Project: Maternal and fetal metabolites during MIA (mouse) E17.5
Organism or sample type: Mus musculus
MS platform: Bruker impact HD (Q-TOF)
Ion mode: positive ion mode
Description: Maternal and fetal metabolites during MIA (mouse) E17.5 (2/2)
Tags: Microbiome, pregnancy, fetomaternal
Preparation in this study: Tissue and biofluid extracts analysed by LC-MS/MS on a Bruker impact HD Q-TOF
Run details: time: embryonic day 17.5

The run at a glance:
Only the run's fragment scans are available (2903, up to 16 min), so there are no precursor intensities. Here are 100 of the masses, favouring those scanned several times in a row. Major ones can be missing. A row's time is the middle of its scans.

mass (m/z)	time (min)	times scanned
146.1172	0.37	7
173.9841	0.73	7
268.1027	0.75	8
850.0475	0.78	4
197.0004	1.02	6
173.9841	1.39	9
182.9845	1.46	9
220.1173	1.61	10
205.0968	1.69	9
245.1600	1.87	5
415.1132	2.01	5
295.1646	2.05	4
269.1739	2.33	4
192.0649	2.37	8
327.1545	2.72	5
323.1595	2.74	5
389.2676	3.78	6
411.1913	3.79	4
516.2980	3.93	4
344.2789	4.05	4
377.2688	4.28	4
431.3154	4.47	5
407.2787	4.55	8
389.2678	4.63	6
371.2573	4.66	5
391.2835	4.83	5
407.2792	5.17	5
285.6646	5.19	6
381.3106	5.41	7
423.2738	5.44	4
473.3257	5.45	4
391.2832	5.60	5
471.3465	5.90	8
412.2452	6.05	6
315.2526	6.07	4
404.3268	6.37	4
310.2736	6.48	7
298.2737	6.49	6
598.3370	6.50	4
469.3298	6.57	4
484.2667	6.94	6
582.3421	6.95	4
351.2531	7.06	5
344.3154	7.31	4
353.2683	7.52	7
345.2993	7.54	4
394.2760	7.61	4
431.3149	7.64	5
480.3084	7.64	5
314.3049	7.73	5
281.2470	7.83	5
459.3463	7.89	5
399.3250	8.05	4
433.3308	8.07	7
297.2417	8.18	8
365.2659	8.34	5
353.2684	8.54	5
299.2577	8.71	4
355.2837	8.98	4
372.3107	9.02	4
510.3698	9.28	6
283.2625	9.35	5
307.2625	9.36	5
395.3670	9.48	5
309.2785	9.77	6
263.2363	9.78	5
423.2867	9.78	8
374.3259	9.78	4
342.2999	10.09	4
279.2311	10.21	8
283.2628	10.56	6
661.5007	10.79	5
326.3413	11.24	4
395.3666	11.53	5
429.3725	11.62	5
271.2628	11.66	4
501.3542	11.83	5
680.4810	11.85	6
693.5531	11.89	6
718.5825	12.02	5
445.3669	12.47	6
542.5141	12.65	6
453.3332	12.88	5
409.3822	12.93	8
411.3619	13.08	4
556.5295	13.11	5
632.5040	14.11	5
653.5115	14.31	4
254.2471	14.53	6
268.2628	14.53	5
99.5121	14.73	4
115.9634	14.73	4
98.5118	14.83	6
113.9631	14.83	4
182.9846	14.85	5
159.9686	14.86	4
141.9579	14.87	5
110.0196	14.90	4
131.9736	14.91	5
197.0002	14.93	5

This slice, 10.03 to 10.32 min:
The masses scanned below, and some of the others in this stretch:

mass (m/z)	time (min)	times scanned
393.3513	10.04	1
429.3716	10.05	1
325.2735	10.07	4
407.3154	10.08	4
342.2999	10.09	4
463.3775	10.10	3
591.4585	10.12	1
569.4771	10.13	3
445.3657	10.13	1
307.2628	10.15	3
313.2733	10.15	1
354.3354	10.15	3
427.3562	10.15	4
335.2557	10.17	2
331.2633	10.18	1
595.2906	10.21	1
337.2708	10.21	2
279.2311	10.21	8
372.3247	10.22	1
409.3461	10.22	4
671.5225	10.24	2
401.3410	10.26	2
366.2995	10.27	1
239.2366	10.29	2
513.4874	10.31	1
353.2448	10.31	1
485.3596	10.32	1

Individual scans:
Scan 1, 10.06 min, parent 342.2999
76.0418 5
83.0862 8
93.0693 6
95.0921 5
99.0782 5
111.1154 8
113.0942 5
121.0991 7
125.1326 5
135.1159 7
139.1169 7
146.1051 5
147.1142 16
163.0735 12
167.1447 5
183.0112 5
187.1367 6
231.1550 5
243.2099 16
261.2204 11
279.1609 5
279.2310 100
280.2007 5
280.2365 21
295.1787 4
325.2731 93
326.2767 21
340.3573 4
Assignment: A weak lead: FA 18:2;O ethyl ester, C20H36O3, [M+NH4]+. Confidence 0.57.
Peak assignments: 93.0693 C7H9+ | 111.1154 C8H15+ | 125.1326 C9H17+ | 135.1159 C10H15+ | 243.2099 C18H27+ | 261.2204 C18H29O+ | 279.2310 C18H31O2+ | 325.2731 C20H37O3+ (NH3 lost)

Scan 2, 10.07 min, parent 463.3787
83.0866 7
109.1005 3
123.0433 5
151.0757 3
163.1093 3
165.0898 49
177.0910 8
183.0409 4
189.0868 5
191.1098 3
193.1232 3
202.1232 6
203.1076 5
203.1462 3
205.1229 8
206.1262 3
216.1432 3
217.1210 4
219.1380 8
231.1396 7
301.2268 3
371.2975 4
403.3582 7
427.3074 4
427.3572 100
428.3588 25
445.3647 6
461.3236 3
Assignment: Ion formula probably C29H51O4+. This ion alone may not settle the call. Confidence 0.77.
Peak assignments: 123.0433 C7H7O2+ | 165.0898 C10H13O2+ | 177.0910 C11H13O2+ | 217.1210 C14H17O2+ | 219.1380 C14H19O2+ | 427.3572 C29H47O2+ (2 H2O lost) | 445.3647 C29H49O3+ (H2O lost)

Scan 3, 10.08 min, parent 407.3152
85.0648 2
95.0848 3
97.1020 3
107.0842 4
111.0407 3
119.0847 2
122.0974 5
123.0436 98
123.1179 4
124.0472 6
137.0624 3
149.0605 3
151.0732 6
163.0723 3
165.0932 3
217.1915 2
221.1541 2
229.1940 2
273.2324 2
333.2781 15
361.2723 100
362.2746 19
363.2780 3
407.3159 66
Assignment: Losses from the precursor: C2H6O to 361.2723. Fragments with one fitting formula: 123.0436 C7H7O2+.

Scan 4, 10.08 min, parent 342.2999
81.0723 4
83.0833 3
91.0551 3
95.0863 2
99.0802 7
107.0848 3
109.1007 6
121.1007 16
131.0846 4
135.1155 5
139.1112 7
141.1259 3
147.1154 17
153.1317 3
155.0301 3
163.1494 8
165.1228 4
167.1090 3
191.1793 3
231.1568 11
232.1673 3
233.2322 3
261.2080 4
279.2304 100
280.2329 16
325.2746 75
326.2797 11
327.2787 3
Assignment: A weak lead: FA 18:2;O ethyl ester, C20H36O3, [M+NH4]+. Confidence 0.58.
Peak assignments: 99.0802 C6H11O+ | 109.1007 C8H13+ | 121.1007 C9H13+ | 131.0846 C10H11+ | 135.1155 C10H15+ | 139.1112 C9H15O+ | 147.1154 C11H15+ | 279.2304 C18H31O2+

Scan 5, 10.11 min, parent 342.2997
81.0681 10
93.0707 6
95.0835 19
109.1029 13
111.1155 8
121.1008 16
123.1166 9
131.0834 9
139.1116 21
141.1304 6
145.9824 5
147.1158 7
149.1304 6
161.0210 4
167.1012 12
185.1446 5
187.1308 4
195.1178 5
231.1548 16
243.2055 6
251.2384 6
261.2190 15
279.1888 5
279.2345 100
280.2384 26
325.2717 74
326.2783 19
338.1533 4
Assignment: Ion formula probably C20H40NO3+. This spectrum alone may not be enough to confirm it.

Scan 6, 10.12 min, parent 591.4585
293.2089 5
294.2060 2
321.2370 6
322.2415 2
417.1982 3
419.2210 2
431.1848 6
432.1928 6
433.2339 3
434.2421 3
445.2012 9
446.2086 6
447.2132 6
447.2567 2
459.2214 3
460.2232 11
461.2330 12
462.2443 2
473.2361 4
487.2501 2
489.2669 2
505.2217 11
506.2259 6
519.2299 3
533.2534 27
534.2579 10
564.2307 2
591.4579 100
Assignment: Ion formula probably C34H64NaO6+.

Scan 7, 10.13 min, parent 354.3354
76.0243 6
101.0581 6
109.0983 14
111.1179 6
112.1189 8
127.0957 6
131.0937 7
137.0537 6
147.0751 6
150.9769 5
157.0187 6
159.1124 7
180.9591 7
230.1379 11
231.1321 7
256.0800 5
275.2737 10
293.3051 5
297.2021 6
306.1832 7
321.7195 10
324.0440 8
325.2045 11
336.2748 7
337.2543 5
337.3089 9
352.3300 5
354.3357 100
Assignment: Ion formula probably C22H44NO2+.

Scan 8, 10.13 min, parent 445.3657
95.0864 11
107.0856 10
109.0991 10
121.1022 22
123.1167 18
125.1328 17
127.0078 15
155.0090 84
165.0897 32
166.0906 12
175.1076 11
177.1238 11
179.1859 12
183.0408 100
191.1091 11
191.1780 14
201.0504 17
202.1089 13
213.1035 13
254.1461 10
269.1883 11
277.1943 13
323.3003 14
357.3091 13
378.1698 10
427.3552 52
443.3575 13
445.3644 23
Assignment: The ion is C29H49O3+. This scan alone may not settle the call. Much of the strong signal is not assigned to this ion.

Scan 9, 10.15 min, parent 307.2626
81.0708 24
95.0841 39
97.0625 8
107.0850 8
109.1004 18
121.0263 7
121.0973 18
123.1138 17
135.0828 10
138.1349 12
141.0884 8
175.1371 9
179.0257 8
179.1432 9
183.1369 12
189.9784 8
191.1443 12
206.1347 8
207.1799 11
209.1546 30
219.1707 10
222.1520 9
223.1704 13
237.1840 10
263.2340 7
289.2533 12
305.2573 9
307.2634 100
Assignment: The ion is C20H35O2+.

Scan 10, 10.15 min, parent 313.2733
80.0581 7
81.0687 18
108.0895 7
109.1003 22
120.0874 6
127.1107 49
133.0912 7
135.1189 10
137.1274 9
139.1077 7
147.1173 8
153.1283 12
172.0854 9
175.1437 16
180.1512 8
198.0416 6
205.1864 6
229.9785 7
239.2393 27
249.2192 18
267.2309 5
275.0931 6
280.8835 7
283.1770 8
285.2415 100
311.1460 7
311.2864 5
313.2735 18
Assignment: Ion C19H37O3+, likely [M+H]+ of C19H36O3; structure open. Confidence 0.83.
Peak assignments: 81.0687 C6H9+ | 109.1003 C8H13+ | 127.1107 C8H15O+ (C11H22O2 lost) | 249.2192 C17H29O+ | 267.2309 C17H31O2+ (C2H6O lost) | 285.2415 C17H33O3+ (C2H4 lost) | 313.2735 precursor

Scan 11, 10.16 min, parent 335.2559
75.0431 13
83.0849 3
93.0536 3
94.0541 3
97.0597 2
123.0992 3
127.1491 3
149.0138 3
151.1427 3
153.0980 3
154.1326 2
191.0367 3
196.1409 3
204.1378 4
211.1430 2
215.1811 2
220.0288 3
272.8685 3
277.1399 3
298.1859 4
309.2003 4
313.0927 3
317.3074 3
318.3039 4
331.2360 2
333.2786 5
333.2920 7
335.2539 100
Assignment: Comes out with scan 10, and the two masses fit one molecule, C19H36O3, as [M+H]+ there and [M+Na]+ here. The ion is then C19H36NaO3+.

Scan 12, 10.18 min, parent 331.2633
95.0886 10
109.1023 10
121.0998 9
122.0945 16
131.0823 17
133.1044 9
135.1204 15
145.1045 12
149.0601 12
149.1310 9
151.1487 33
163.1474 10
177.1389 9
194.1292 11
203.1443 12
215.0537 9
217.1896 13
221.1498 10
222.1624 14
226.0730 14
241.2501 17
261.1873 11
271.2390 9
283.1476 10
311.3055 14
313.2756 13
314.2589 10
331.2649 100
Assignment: Fragments with one fitting formula: 163.1474 C12H19+.

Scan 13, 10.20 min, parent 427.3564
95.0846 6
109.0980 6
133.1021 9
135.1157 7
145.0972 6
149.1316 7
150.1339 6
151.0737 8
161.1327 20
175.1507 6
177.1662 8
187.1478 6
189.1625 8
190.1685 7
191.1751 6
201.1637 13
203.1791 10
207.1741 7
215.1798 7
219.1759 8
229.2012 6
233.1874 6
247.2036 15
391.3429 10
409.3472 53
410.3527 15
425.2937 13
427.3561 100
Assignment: The ion is C29H47O2+.

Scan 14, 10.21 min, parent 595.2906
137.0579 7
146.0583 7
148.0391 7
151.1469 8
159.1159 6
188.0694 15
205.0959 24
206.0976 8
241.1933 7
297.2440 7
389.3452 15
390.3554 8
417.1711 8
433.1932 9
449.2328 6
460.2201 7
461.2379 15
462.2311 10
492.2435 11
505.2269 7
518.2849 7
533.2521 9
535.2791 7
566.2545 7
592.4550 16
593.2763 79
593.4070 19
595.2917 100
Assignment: Fragments with one fitting formula: 159.1159 C12H15+, 151.1469 C11H19+.

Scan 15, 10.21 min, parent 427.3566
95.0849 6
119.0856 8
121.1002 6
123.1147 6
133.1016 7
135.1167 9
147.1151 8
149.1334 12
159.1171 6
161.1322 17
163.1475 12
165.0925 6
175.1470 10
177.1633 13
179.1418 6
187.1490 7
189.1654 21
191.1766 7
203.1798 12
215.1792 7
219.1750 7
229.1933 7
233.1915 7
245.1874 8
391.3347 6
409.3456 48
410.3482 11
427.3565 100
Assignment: Ion C29H47O2+, likely [M+H]+ of C29H46O2; structure open. This scan alone may not settle the call. Confidence 0.70.
Peak assignments: 95.0849 C7H11+ | 119.0856 C9H11+ | 121.1002 C9H13+ | 133.1016 C10H13+ | 135.1167 C10H15+ | 159.1171 C12H15+ | 161.1322 C12H17+ | 163.1475 C12H19+ | 175.1470 C13H19+ | 177.1633 C13H21+ | 179.1418 C12H19O+ | 215.1792 C16H23+ | 229.1933 C17H25+ (C12H22O2 lost) | 391.3347 C29H43+ (2 H2O lost) | 409.3456 C29H45O+ (H2O lost) | 427.3565 precursor

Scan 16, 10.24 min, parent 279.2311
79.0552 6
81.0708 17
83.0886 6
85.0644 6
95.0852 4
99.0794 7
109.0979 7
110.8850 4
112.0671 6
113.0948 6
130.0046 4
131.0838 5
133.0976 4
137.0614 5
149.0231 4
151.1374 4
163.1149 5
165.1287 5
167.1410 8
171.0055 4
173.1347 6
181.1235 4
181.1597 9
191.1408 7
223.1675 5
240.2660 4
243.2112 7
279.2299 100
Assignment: The ion is C18H31O2+.

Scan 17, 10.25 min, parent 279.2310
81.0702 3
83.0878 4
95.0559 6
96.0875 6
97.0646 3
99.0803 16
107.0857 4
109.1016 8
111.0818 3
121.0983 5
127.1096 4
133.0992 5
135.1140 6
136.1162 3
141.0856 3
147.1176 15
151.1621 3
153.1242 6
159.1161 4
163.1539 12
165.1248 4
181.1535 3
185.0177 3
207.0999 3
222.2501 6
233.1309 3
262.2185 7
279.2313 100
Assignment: The ion is C18H31O2+.

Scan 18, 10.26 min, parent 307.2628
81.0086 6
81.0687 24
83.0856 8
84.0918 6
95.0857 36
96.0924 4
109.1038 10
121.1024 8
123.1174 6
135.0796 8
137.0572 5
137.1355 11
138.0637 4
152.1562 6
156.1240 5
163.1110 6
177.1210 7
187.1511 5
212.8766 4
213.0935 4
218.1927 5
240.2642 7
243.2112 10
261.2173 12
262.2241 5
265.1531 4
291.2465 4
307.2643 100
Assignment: Fragments with one fitting formula: 163.1110 C11H15O+, 95.0857 C7H11+, 83.0856 C6H11+.

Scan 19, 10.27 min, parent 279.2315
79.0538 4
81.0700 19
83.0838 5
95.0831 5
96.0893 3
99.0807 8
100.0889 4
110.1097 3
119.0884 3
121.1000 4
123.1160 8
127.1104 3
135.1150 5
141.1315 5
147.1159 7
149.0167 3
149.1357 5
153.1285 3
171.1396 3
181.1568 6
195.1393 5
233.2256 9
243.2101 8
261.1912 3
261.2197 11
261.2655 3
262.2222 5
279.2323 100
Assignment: The ion is C18H31O2+.

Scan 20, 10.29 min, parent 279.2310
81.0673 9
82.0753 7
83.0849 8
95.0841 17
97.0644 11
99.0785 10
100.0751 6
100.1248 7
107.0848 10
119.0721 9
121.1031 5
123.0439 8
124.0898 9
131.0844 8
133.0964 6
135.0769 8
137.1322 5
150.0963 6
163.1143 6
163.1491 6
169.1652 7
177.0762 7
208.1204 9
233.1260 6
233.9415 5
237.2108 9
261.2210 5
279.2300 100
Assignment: The ion is C18H31O2+.

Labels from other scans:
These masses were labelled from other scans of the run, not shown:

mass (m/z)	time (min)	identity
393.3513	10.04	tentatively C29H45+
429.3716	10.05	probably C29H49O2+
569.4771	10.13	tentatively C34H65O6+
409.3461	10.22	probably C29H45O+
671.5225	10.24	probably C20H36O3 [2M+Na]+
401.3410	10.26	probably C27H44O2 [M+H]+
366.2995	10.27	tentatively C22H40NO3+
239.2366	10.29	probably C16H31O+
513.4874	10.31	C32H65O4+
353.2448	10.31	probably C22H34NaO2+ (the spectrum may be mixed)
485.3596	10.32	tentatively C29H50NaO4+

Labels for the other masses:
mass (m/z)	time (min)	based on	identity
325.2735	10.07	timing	probably [M+H]+ of the molecule that gives 342.2999 (tentatively FA 18:2;O ethyl ester)
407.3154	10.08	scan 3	not assigned
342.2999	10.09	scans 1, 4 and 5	tentatively FA 18:2;O ethyl ester, C20H36O3 [M+NH4]+
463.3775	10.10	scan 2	tentatively C29H51O4+
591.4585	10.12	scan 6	tentatively C34H64NaO6+
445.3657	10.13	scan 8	probably C29H49O3+ (the spectrum may be mixed)
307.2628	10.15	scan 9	probably C20H35O2+
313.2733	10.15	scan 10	probably C19H36O3 [M+H]+
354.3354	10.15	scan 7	tentatively C22H44NO2+
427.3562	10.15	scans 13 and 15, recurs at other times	probably C29H46O2 [M+H]+ (perhaps background, or a peak's tail)
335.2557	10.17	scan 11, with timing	probably [M+Na]+ of the molecule that gives 313.2733 (C19H36O3)
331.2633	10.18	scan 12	not assigned
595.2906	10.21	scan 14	not assigned
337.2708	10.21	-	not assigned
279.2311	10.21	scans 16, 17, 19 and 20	probably C18H31O2+
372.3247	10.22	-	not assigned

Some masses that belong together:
- At 10.09 min, 2 masses probably come from one molecule, tentatively FA 18:2;O ethyl ester (C20H36O3): 342.2999 [M+NH4]+ and 325.2735 [M+H]+.
- At 10.15 min, 2 masses probably come from one molecule, C19H36O3: 313.2733 [M+H]+ and 335.2557 [M+Na]+.